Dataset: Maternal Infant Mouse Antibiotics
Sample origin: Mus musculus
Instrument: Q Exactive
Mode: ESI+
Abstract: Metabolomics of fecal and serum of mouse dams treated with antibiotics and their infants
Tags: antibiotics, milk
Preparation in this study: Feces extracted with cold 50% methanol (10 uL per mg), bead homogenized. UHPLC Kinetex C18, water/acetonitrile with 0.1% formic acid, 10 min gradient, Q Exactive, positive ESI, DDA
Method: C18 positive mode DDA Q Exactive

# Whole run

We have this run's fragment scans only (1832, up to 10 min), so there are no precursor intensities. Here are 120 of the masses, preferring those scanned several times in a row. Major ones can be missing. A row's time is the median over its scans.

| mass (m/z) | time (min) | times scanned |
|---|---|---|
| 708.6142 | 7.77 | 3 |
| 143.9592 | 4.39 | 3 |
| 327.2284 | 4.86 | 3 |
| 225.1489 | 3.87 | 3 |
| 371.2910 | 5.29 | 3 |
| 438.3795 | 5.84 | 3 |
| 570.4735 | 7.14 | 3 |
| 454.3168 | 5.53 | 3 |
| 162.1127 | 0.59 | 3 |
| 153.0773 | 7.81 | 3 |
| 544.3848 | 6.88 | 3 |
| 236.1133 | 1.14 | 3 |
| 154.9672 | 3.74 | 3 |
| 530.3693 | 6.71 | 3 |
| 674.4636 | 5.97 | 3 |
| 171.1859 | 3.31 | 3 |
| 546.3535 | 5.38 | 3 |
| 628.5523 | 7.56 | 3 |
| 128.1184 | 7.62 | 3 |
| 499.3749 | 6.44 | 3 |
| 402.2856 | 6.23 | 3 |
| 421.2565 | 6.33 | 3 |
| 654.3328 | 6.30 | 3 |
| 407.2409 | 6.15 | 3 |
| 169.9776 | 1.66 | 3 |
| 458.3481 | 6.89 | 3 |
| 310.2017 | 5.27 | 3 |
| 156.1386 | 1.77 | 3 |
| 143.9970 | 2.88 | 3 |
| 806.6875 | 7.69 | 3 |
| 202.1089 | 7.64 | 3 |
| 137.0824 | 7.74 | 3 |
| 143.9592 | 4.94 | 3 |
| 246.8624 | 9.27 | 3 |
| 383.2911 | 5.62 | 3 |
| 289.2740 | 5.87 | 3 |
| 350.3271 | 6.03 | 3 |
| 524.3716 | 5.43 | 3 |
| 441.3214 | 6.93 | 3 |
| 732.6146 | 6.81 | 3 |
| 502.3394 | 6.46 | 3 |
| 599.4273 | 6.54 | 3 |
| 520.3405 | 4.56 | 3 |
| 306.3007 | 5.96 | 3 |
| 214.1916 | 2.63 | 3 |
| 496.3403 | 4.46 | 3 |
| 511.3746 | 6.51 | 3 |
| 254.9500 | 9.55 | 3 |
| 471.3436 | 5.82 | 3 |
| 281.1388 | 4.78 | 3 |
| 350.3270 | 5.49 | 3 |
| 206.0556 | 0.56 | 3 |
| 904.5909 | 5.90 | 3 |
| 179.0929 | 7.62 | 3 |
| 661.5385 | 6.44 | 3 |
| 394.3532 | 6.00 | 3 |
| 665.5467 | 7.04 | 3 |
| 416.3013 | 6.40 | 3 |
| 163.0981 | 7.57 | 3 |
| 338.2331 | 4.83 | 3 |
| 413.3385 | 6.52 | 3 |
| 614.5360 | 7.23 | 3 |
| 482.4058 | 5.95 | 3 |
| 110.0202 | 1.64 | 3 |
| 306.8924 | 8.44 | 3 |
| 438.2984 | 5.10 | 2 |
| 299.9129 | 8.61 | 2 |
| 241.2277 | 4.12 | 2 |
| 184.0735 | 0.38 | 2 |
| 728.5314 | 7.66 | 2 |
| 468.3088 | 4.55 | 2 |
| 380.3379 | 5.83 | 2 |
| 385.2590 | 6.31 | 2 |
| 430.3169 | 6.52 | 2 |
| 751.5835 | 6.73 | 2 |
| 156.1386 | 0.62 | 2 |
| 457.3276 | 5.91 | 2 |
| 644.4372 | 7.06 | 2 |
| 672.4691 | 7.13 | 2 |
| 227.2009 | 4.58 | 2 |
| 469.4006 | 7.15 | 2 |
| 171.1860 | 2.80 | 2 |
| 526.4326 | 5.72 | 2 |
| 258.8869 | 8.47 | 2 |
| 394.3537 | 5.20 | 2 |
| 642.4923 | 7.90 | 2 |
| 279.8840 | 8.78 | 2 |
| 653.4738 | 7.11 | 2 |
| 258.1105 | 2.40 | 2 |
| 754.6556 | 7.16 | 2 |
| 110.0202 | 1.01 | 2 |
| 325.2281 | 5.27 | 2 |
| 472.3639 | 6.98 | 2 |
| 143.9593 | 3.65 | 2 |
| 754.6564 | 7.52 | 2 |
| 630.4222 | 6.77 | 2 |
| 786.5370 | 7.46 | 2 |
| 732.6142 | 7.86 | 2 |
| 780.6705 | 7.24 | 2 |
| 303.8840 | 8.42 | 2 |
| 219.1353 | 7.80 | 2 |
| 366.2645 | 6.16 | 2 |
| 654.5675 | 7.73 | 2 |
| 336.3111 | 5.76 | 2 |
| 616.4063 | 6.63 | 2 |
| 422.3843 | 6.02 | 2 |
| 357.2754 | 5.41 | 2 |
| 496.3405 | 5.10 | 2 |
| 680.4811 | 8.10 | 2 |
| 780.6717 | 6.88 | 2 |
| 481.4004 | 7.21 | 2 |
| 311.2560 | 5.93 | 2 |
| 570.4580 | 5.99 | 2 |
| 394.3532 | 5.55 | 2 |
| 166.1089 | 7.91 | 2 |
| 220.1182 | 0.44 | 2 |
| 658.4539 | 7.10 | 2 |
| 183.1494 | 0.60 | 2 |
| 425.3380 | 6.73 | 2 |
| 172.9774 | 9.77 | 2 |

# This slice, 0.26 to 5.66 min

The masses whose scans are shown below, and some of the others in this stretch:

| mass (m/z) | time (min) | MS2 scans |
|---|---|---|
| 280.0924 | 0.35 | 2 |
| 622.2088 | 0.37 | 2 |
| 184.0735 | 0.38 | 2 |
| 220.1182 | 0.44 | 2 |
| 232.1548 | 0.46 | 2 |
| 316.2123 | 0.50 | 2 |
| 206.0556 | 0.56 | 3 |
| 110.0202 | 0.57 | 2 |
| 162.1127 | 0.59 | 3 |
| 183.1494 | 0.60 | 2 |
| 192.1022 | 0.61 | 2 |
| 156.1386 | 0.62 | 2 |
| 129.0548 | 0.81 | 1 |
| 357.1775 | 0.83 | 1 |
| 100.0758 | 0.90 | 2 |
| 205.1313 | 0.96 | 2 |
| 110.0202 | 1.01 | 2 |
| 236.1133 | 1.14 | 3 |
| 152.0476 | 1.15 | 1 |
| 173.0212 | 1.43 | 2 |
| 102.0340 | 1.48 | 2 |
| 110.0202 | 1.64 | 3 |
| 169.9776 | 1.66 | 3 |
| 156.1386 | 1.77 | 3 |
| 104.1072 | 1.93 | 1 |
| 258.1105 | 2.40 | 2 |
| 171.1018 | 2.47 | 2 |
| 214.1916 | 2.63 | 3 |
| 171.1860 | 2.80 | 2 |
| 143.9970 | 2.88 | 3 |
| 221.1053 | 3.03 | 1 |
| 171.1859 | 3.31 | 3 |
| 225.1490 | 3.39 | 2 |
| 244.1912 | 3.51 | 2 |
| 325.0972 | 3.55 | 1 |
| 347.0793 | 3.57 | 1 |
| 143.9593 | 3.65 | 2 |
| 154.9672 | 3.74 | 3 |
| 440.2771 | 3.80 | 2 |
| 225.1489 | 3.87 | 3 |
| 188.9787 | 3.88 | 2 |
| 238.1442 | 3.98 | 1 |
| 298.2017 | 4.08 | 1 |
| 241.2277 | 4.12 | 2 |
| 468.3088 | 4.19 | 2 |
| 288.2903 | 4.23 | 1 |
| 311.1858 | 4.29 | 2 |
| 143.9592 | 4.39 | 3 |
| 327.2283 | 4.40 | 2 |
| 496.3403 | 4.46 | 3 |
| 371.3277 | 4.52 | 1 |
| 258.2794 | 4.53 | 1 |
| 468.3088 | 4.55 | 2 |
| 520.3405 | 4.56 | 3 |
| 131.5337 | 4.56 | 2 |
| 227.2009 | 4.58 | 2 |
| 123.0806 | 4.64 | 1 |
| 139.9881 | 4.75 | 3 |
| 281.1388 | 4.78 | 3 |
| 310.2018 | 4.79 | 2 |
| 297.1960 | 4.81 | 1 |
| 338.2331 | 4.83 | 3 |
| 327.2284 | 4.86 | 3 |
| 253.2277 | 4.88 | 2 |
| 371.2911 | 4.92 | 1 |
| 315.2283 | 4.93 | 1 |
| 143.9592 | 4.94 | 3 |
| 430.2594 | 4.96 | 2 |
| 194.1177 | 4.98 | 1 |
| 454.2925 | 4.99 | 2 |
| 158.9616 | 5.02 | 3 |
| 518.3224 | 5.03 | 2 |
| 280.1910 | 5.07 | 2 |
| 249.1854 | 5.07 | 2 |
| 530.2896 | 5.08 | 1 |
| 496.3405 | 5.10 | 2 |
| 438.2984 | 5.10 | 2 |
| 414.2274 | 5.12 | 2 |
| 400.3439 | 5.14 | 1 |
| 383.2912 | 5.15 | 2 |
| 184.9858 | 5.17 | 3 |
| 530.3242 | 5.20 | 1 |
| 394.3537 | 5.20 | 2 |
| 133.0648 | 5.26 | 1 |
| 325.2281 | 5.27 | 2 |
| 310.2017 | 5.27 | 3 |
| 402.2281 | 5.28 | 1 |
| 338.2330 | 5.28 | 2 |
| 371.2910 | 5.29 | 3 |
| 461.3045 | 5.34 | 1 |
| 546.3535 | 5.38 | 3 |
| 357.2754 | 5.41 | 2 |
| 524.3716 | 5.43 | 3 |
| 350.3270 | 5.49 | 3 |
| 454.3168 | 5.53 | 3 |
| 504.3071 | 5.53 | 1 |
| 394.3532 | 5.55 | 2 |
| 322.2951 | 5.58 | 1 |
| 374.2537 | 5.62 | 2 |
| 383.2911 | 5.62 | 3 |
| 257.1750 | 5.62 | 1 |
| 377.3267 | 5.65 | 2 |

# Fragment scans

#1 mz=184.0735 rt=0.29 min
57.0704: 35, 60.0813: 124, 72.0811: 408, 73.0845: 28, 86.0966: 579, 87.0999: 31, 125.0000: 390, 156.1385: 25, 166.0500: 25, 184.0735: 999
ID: [M+H]+, C5H14NO4P, C[N+](C)(C)CCOP(=O)([O-])O, Phosphocholine [level 2]. Compound class: Organic nitrogen compounds / Organonitrogen compounds.
Fragment ions: 184.0735 = precursor; 125.0000 = C2H6O4P+; 86.0966 = C5H12N+; 72.0811 = C4H10N+; 60.0813 = C3H10N+ protonated trimethylamine

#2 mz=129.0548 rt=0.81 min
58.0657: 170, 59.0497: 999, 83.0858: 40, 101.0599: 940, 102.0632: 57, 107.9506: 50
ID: The ion is C6H9O3+. (p = 1.00).
Fragment ions: 101.0599 = C5H9O2+; 59.0497 = C3H7O+

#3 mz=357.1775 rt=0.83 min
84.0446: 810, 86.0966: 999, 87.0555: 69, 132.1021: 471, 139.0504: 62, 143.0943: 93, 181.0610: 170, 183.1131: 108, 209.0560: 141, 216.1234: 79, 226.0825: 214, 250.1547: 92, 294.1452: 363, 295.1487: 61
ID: Ion C15H25N4O6+, likely [M+H]+ of C15H24N4O6; structure open. (p = 0.99).
Fragment ions: 294.1452 = C14H20N3O4+; 250.1547 = C13H20N3O2+; 226.0825 = C9H12N3O4+; 216.1234 = C10H18NO4+; 209.0560 = C9H9N2O4+; 183.1131 = C9H15N2O2+; 181.0610 = C8H9N2O3+; 139.0504 = C6H7N2O2+; 132.1021 = C6H14NO2+; 87.0555 = C3H7N2O+; 86.0966 = C5H12N+; 84.0446 = C4H6NO+

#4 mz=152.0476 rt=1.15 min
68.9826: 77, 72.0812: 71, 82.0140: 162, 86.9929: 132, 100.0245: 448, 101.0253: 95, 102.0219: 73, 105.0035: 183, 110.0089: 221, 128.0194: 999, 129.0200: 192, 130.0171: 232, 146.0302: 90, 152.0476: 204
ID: By mass alone: 72.0812 C4H10N+.

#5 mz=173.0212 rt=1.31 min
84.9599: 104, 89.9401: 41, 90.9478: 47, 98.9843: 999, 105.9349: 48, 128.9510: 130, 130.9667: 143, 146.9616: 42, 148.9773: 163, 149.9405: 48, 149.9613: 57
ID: Ion C3H10O6P+, likely [M+H]+ of C3H9O6P; structure open. (p = 0.98).
Chance of each structure for C3H9O6P [M+H]+: 0.11 Glycerol 3-phosphate, O=P(O)(O)OCC(O)CO; 0.05 Glycerol 2-phosphate, O=P(O)(O)OC(CO)CO; 0.84 none of these
Fragment ions: 98.9843 = H4O4P+

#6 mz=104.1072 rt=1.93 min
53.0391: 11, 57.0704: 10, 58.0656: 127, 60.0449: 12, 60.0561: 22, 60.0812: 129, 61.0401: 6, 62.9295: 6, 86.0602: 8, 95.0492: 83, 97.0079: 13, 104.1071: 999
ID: The ion is C5H14NO+. (p = 1.00). Likely class: Organonitrogen compounds. May be an in-source fragment.
Fragment ions: 104.1071 = precursor; 60.0812 = C3H10N+; 60.0449 = C2H6NO+; 58.0656 = C3H8N+; 57.0704 = C4H9+; 53.0391 = C4H5+

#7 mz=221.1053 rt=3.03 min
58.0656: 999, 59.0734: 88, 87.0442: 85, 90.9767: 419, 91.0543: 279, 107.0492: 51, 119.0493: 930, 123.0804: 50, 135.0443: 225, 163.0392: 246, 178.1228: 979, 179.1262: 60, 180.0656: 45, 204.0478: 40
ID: Ion formula probably C10H18KN2O+. Another ion of the same compound would help confirm this. (p = 0.57).
Fragment ions: 123.0804 = C8H11O+; 119.0493 = C8H7O+; 107.0492 = C7H7O+; 91.0543 = C7H7+; 58.0656 = C3H8N+

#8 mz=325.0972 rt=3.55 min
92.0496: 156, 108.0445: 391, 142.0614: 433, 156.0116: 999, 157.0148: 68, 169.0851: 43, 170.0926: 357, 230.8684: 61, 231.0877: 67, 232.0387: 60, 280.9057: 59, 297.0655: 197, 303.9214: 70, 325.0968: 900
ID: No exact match. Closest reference: sulfacytine, CCn1ccc(NS(=O)(=O)c2ccc(N)cc2)nc1=O ([M+H]+ 295.0859), shifted by +30.0106 (+CH2O). Formula C13H16N4O4S, [M+H]+. The link is tentative.
Fragment ions: 325.0968 = precursor; 170.0926 = C7H12N3O2+; 156.0116 = C6H6NO2S+; 142.0614 = C5H8N3O2+; 108.0445 = C6H6NO+; 92.0496 = C6H6N+

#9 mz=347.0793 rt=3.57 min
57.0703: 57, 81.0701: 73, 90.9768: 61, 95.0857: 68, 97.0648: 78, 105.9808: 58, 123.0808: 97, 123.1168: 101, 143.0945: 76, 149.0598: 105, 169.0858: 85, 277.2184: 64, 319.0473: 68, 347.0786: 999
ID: Appears at about the same time as scan 8, and the two masses fit one molecule, C13H16N4O4S, as [M+H]+ there and [M+Na]+ here. So this ion is probably C13H16N4NaO4S+.
Fragment ions: 347.0786 = precursor; 319.0473 = C11H12N4NaO4S+; 169.0858 = C9H13O3+; 149.0598 = C9H9O2+; 123.1168 = C9H15+; 123.0808 = C8H11O+; 97.0648 = C6H9O+; 95.0857 = C7H11+; 81.0701 = C6H9+; 57.0703 = C4H9+

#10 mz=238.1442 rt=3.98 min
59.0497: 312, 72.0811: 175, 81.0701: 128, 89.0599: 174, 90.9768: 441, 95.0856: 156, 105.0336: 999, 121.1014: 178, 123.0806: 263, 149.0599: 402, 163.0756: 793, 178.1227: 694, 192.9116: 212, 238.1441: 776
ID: The ion is C13H20NO3+. (p = 0.92).
Fragment ions: 238.1441 = precursor; 178.1227 = C11H16NO+; 163.0756 = C10H11O2+; 149.0599 = C9H9O2+; 123.0806 = C8H11O+; 121.1014 = C9H13+; 105.0336 = C7H5O+; 95.0856 = C7H11+; 81.0701 = C6H9+; 72.0811 = C4H10N+; 59.0497 = C3H7O+

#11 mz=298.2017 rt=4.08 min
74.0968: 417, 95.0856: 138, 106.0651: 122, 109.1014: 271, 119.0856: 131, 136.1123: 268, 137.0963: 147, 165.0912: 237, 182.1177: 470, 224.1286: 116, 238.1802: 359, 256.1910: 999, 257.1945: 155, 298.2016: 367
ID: The ion is C16H28NO4+. (p = 0.99).
Fragment ions: 298.2016 = precursor; 256.1910 = C14H26NO3+; 238.1802 = C14H24NO2+; 224.1286 = C12H18NO3+; 182.1177 = C10H16NO2+; 165.0912 = C10H13O2+; 137.0963 = C9H13O+; 136.1123 = C9H14N+; 119.0856 = C9H11+; 109.1014 = C8H13+; 106.0651 = C7H8N+; 95.0856 = C7H11+; 74.0968 = C4H12N+

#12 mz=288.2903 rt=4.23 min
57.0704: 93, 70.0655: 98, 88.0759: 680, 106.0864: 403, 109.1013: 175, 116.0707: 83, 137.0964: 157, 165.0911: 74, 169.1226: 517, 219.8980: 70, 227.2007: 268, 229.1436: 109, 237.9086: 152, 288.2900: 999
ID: The ion is C17H38NO2+. (p = 0.99).
Fragment ions: 288.2900 = precursor; 109.1013 = C8H13+; 57.0704 = C4H9+

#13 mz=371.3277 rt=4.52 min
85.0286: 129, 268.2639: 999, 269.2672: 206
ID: The ion is C21H43N2O3+. (p = 1.00). Likely class: Carboxylic acids and derivatives.
Fragment ions: 268.2639 = C17H34NO+; 85.0286 = C4H5O2+

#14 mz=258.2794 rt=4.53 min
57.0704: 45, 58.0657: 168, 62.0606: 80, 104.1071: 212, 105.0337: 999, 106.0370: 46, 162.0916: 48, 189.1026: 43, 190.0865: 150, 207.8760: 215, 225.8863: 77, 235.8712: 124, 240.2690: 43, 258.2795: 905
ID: Ion formula probably C16H36NO+.

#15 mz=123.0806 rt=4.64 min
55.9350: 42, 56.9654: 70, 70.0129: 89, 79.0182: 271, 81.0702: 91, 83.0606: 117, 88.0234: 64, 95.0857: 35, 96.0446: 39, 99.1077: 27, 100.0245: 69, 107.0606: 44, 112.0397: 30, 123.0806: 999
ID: Ion C8H11O+, likely [M+H]+ of C8H10O; structure open.

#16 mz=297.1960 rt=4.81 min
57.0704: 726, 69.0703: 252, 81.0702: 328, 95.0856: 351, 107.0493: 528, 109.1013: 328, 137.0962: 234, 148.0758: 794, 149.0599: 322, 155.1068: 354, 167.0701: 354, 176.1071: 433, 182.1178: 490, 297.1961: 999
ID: Ion C19H25N2O+, likely [M+H]+ of C19H24N2O; structure open. (p = 0.92). Likely class: Benzene and substituted derivatives.
Chance of each structure for C19H24N2O [M+H]+: 0.35 [4-(diethylamino)phenyl]-[4-(ethylamino)phenyl]methanone, CCNc1ccc(C(=O)c2ccc(N(CC)CC)cc2)cc1; 0.04 [4-(diethylamino)phenyl]-[4-(dimethylamino)phenyl]methanone, CCN(CC)c1ccc(C(=O)c2ccc(N(C)C)cc2)cc1; 0.61 none of these
Fragment ions: 297.1961 = precursor; 176.1071 = C11H14NO+; 148.0758 = C9H10NO+; 137.0962 = C9H13O+; 109.1013 = C8H13+; 107.0493 = C7H7O+; 95.0856 = C7H11+; 81.0702 = C6H9+; 69.0703 = C5H9+; 57.0704 = C4H9+

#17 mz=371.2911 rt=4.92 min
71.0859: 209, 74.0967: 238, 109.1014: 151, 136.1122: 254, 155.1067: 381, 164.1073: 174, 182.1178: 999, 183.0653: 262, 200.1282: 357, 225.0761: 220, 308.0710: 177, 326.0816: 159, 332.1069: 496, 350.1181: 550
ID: Ion formula probably C20H39N2O4+. (p = 0.70).
Fragment ions: 200.1282 = C10H18NO3+; 183.0653 = C9H11O4+; 182.1178 = C10H16NO2+; 164.1073 = C10H14NO+; 155.1067 = C9H15O2+; 136.1122 = C9H14N+; 109.1014 = C8H13+; 74.0967 = C4H12N+; 71.0859 = C5H11+

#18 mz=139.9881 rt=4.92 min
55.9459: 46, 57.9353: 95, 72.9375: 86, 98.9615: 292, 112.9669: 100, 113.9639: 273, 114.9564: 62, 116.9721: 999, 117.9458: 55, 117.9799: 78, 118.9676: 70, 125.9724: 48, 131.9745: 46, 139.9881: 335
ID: Reads as inorganic or metal-containing ion. (p = 0.80)

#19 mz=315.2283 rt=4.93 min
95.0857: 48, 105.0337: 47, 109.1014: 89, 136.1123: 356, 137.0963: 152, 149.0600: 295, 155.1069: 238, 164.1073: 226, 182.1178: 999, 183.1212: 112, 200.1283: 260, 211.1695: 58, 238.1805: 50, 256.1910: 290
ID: The ion is C16H31N2O4+. (p = 1.00).
Fragment ions: 256.1910 = C14H26NO3+; 238.1805 = C14H24NO2+; 211.1695 = C13H23O2+; 200.1283 = C10H18NO3+; 182.1178 = C10H16NO2+; 164.1073 = C10H14NO+; 155.1069 = C9H15O2+; 149.0600 = C9H9O2+; 137.0963 = C9H13O+; 136.1123 = C9H14N+; 109.1014 = C8H13+; 105.0337 = C7H5O+; 95.0857 = C7H11+

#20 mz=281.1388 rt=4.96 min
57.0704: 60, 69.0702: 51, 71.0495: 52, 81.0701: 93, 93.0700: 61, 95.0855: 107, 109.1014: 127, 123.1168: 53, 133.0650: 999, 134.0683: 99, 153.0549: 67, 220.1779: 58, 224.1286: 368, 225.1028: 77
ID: Ion C15H21O5+, likely [M+H]+ of C15H20O5; structure open. (p = 0.83).
Fragment ions: 153.0549 = C8H9O3+; 133.0650 = C9H9O+; 123.1168 = C9H15+; 109.1014 = C8H13+; 95.0855 = C7H11+; 93.0700 = C7H9+; 81.0701 = C6H9+; 71.0495 = C4H7O+; 69.0702 = C5H9+; 57.0704 = C4H9+

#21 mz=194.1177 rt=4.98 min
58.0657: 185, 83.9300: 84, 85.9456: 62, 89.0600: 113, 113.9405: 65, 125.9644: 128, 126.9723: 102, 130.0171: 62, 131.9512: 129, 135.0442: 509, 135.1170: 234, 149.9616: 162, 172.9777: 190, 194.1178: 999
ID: Ion formula probably C11H16NO2+. (p = 0.66).
Chance of each structure for C11H16NO2 [M]+: 0.34 (3-carboxyphenyl)methyl-trimethylazanium, C[N+](C)(C)Cc1cccc(C(=O)O)c1; 0.05 (4-carboxyphenyl)methyl-trimethylazanium, C[N+](C)(C)Cc1ccc(C(=O)O)cc1; 0.61 none of these
Fragment ions: 194.1178 = precursor; 135.1170 = C10H15+; 135.0442 = C8H7O2+; 58.0657 = C3H8N+

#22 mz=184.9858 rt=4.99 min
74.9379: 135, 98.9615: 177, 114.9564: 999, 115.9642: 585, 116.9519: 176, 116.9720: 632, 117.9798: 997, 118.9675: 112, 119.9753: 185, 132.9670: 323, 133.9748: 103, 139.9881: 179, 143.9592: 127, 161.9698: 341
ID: Reads as inorganic or metal-containing ion. (p = 0.80)

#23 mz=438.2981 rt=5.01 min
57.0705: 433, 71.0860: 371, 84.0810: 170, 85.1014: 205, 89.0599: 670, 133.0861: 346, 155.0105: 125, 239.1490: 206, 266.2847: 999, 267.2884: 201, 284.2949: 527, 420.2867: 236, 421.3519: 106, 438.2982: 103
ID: Likely the lipid LPE O-16:1 (C21H44NO6P, [M+H]+). (p = 0.89).
Fragment ions: 438.2982 = precursor; 420.2867 = C21H43NO5P+; 284.2949 = C18H38NO+; 266.2847 = C18H36N+; 155.0105 = C3H8O5P+; 85.1014 = C6H13+; 84.0810 = C5H10N+; 71.0860 = C5H11+; 57.0705 = C4H9+

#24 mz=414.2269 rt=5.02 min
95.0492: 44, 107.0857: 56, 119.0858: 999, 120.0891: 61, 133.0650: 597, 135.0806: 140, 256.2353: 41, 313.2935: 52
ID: Ion C24H32NO5+, likely [M+NH4]+ of C24H28O5; structure open. (p = 0.84).
Fragment ions: 135.0806 = C9H11O+; 133.0650 = C9H9O+; 119.0858 = C9H11+; 107.0857 = C8H11+; 95.0492 = C6H7O+

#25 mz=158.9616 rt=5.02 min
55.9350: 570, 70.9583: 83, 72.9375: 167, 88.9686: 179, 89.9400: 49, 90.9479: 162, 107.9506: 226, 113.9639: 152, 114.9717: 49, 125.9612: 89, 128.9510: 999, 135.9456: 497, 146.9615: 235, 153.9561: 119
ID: Reads as salt cluster ion. (p = 0.80)

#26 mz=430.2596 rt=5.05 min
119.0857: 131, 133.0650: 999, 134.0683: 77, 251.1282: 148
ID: Precursor ion composition C25H36NO5+; no structure assigned.
Fragment ions: 251.1282 = C14H19O4+; 133.0650 = C9H9O+; 119.0857 = C9H11+

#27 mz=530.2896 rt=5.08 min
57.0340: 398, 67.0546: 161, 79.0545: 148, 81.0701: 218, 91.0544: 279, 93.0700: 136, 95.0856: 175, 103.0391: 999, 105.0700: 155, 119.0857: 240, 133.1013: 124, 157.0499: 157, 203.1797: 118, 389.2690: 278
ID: The ion is C26H45NO8P+. (p = 0.92). Likely class: Glycerophospholipids.
Fragment ions: 389.2690 = C24H37O4+; 203.1797 = C15H23+; 157.0499 = C7H9O4+; 133.1013 = C10H13+; 119.0857 = C9H11+; 105.0700 = C8H9+; 103.0391 = C4H7O3+; 95.0856 = C7H11+; 93.0700 = C7H9+; 91.0544 = C7H7+; 81.0701 = C6H9+; 79.0545 = C6H7+; 67.0546 = C5H7+; 57.0340 = C3H5O+

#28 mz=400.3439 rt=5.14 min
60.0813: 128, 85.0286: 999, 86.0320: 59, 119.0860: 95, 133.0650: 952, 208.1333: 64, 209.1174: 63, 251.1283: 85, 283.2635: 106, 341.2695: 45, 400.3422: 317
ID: Level 3: CAR 16:0 | C23H45NO4 | [M+H]+.
Fragment ions: 400.3422 = precursor; 341.2695 = C20H37O4+; 283.2635 = C18H35O2+; 209.1174 = C12H17O3+; 208.1333 = C12H18NO2+; 133.0650 = C9H9O+; 119.0860 = C9H11+; 85.0286 = C4H5O2+; 60.0813 = C3H10N+

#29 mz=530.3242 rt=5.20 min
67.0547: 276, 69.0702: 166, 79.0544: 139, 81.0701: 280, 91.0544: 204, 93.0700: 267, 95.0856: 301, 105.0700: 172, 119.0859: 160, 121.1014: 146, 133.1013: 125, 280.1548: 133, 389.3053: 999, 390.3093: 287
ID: Level 3: LPE 22:4 | C27H48NO7P | [M+H]+.
Fragment ions: 389.3053 = C25H41O3+; 280.1548 = C15H22NO4+; 133.1013 = C10H13+; 121.1014 = C9H13+; 119.0859 = C9H11+; 105.0700 = C8H9+; 95.0856 = C7H11+; 93.0700 = C7H9+; 91.0544 = C7H7+; 81.0701 = C6H9+; 79.0544 = C6H7+; 69.0702 = C5H9+; 67.0547 = C5H7+

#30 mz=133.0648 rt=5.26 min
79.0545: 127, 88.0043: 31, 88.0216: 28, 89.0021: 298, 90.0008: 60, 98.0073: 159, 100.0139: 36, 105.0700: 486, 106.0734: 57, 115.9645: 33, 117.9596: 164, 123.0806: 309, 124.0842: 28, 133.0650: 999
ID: The ion is C9H9O+. (p = 1.00). Likely class: Benzene and substituted derivatives.
Fragment ions: 133.0650 = precursor; 105.0700 = C8H9+; 79.0545 = C6H7+

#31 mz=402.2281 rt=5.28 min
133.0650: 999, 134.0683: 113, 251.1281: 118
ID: Ion formula probably C23H32NO5+. (p = 0.63).
Fragment ions: 251.1281 = C14H19O4+; 133.0650 = C9H9O+

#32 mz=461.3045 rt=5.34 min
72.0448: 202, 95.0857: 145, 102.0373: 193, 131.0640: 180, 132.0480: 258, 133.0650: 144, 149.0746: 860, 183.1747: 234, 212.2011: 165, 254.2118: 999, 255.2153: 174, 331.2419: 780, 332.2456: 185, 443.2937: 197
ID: Ion C23H45N2O5S+, likely [M+H]+ of C23H44N2O5S; structure open. (p = 0.98). Likely class: Fatty Acyls.
Chance of each structure for C23H44N2O5S [M+H]+: 0.24 CCCCCCCCCCCC(=O)N(CCC(=O)NCCS)C(=O)C(O)C(C)(C)CO; 0.07 CCCCCCCCCCCC(=O)SCCNC(=O)CCNC(=O)C(O)C(C)(C)CO (in silico); 0.69 none of these
Fragment ions: 443.2937 = C23H43N2O4S+; 331.2419 = C17H35N2O2S+; 254.2118 = C15H28NO2+; 212.2011 = C13H26NO+; 183.1747 = C12H23O+; 149.0746 = C5H13N2OS+; 133.0650 = C9H9O+; 132.0480 = C5H10NOS+; 131.0640 = C5H11N2S+; 102.0373 = C4H8NS+; 95.0857 = C7H11+; 72.0448 = C3H6NO+

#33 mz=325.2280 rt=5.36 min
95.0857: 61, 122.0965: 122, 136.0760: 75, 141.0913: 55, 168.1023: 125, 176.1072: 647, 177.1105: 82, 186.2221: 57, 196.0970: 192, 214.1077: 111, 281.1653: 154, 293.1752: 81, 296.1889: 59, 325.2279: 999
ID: The ion is C21H29N2O+. (p = 0.92). Likely class: Benzene and substituted derivatives.
Fragment ions: 325.2279 = precursor; 281.1653 = C18H21N2O+; 176.1072 = C11H14NO+; 136.0760 = C8H10NO+; 122.0965 = C8H12N+; 95.0857 = C7H11+

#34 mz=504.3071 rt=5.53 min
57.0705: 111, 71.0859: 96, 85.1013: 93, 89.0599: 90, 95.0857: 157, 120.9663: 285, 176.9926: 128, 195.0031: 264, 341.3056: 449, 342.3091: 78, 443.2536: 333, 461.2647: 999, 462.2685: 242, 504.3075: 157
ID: Level 3: C23H48NO7P | [M+Na]+ | LPE 18:0 or isomer. Branching and the place of the chain on the backbone are not determined. Compound class: lysophosphatidylethanolamine.
Fragment ions: 504.3075 = precursor; 461.2647 = C21H43NaO7P+; 443.2536 = C21H41NaO6P+; 341.3056 = C21H41O3+; 195.0031 = C3H9NaO6P+; 176.9926 = C3H7NaO5P+; 95.0857 = C7H11+

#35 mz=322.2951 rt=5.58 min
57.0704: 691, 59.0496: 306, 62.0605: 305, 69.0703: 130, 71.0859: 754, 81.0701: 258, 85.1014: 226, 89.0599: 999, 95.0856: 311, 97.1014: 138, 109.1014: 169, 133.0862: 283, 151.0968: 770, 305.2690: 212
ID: The ion is C17H40NO4+. (p = 1.00). Likely class: Organooxygen compounds.
Fragment ions: 305.2690 = C17H37O4+; 151.0968 = C6H15O4+; 109.1014 = C8H13+; 97.1014 = C7H13+; 95.0856 = C7H11+; 85.1014 = C6H13+; 81.0701 = C6H9+; 71.0859 = C5H11+; 69.0703 = C5H9+; 59.0496 = C3H7O+; 57.0704 = C4H9+

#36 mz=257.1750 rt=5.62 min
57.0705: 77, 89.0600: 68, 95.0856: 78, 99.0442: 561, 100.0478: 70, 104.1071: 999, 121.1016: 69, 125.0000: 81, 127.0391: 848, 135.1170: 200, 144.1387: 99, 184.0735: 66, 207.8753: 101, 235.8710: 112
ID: Ion formula probably C14H25O4+. May be an in-source fragment. (p = 0.80).
Fragment ions: 135.1170 = C10H15+; 127.0391 = C6H7O3+; 121.1016 = C9H13+; 99.0442 = C5H7O2+; 95.0856 = C7H11+; 57.0705 = C4H9+

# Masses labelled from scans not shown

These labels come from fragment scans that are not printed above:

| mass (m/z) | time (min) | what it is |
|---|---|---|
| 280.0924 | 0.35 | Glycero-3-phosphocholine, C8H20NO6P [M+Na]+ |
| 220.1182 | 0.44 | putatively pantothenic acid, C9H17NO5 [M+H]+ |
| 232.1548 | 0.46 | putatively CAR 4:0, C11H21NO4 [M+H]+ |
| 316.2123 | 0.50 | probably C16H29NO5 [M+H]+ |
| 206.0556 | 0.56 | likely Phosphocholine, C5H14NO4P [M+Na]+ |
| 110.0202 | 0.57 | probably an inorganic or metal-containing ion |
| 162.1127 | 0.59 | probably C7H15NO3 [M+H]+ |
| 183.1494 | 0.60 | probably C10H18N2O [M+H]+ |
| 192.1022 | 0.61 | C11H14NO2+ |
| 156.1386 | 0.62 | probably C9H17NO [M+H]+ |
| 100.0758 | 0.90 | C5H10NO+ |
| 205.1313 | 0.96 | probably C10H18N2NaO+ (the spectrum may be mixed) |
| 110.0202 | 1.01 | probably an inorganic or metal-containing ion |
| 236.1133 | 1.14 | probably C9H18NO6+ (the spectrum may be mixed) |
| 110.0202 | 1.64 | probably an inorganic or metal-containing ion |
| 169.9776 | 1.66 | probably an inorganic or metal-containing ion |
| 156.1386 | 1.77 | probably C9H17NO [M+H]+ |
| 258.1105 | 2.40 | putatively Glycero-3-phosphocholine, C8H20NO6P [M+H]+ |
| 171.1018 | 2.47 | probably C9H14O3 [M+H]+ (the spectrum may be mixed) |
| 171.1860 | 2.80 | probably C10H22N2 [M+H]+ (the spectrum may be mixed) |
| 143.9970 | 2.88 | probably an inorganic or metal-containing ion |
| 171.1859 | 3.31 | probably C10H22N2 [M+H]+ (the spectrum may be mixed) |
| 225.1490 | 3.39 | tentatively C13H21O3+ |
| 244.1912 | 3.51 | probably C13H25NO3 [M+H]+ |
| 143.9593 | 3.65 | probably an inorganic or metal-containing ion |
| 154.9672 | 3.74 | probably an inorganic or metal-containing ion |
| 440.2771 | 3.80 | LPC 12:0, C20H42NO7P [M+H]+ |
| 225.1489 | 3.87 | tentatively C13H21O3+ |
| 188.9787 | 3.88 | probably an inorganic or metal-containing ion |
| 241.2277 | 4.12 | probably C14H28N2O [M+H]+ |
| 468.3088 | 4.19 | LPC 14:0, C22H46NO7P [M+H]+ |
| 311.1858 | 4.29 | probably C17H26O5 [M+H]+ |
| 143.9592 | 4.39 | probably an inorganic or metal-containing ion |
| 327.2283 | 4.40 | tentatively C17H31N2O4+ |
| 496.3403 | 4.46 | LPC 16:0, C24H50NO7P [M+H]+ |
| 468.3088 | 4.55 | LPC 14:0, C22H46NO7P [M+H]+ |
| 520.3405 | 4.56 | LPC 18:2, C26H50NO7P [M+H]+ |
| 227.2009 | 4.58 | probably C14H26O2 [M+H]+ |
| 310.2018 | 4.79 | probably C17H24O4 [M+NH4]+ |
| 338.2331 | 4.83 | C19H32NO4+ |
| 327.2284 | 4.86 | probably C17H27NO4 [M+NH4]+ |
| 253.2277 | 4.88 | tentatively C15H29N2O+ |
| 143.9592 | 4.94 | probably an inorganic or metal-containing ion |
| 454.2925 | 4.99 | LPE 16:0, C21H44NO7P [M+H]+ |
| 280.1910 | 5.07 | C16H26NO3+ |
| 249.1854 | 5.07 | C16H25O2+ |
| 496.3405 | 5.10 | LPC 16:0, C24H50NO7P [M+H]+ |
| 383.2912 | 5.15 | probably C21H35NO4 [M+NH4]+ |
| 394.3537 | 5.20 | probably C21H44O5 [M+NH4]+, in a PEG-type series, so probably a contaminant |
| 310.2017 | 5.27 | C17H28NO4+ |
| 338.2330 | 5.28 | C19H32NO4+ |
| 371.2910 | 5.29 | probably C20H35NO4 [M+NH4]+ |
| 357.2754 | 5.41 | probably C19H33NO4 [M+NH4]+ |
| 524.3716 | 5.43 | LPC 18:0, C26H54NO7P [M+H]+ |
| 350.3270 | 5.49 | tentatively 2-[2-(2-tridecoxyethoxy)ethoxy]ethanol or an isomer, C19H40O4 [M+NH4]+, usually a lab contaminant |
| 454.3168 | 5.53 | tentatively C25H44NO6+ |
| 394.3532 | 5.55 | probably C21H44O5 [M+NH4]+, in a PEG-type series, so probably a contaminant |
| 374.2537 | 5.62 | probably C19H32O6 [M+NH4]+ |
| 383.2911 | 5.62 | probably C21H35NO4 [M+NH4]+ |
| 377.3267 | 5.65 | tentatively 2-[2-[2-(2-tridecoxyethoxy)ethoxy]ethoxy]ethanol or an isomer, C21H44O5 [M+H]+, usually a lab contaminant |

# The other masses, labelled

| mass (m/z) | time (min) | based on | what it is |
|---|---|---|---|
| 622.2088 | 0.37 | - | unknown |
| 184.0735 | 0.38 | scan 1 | putatively Phosphocholine, C5H14NO4P [M+H]+ |
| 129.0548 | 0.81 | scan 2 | C6H9O3+ |
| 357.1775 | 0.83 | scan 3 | probably C15H24N4O6 [M+H]+ |
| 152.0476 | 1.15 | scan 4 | unknown |
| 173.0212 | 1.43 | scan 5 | probably C3H9O6P [M+H]+ |
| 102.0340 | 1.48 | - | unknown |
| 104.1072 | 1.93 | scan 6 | C5H14NO+ |
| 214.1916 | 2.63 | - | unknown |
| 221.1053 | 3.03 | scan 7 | tentatively C10H18KN2O+ |
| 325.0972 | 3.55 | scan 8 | probably C13H16N4O4S [M+H]+ |
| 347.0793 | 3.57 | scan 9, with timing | probably [M+Na]+ of the molecule that gives 325.0972 (C13H16N4O4S) |
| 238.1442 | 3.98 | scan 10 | C13H20NO3+ |
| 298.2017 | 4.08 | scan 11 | C16H28NO4+ |
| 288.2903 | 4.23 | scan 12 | C17H38NO2+ |
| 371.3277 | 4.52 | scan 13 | C21H43N2O3+ |
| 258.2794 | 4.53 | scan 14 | tentatively C16H36NO+ |
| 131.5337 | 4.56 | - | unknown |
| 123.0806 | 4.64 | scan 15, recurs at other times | probably C8H10O [M+H]+ (perhaps background, or a peak's tail) |
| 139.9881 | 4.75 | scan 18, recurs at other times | probably an inorganic or metal-containing ion (perhaps background, or a peak's tail) |
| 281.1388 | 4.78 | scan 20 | probably C15H20O5 [M+H]+ |
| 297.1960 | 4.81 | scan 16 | probably C19H24N2O [M+H]+ |
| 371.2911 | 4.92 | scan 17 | tentatively C20H39N2O4+ |
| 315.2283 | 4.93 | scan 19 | C16H31N2O4+ |
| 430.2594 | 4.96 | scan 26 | C25H36NO5+ |
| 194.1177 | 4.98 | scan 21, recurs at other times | tentatively C11H16NO2+ (perhaps background, or a peak's tail) |
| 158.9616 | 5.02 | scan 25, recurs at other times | probably a salt cluster ion (perhaps background, or a peak's tail) |
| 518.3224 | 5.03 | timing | probably [M+Na]+ of the molecule that gives 496.3405 (LPC 16:0) |
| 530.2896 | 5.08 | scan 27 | C26H45NO8P+ |
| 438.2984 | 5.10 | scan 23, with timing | likely LPE O-16:1, C21H44NO6P [M+H]+, though it may just be [M+K]+ of the molecule that gives 400.3439 (CAR 16:0) |
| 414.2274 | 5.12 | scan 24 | probably C24H28O5 [M+NH4]+ |
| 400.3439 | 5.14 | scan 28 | CAR 16:0, C23H45NO4 [M+H]+ |
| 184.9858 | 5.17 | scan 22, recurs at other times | probably an inorganic or metal-containing ion (perhaps background, or a peak's tail) |
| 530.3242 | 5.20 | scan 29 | LPE 22:4, C27H48NO7P [M+H]+ |
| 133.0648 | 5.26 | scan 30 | C9H9O+ |
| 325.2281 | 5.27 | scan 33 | C21H29N2O+ |
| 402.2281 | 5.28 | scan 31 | tentatively C23H32NO5+ |
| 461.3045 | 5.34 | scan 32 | probably C23H44N2O5S [M+H]+ |
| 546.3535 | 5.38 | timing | probably [M+Na]+ of the molecule that gives 524.3716 (LPC 18:0) |
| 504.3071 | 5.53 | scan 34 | tentatively LPE 18:0 or an isomer, C23H48NO7P [M+Na]+ |
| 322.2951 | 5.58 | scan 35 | C17H40NO4+ |
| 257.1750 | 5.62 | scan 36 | tentatively C14H25O4+ |

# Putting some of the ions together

- At 3.55 min, 2 masses probably come from one molecule, C13H16N4O4S: 325.0972 [M+H]+ and 347.0793 [M+Na]+.
- At 5.10 min, 2 masses probably come from one molecule, LPC 16:0 (C24H50NO7P): 496.3405 [M+H]+ and 518.3224 [M+Na]+.
- At 5.43 min, 2 masses probably come from one molecule, LPC 18:0 (C26H54NO7P): 524.3716 [M+H]+ and 546.3535 [M+Na]+.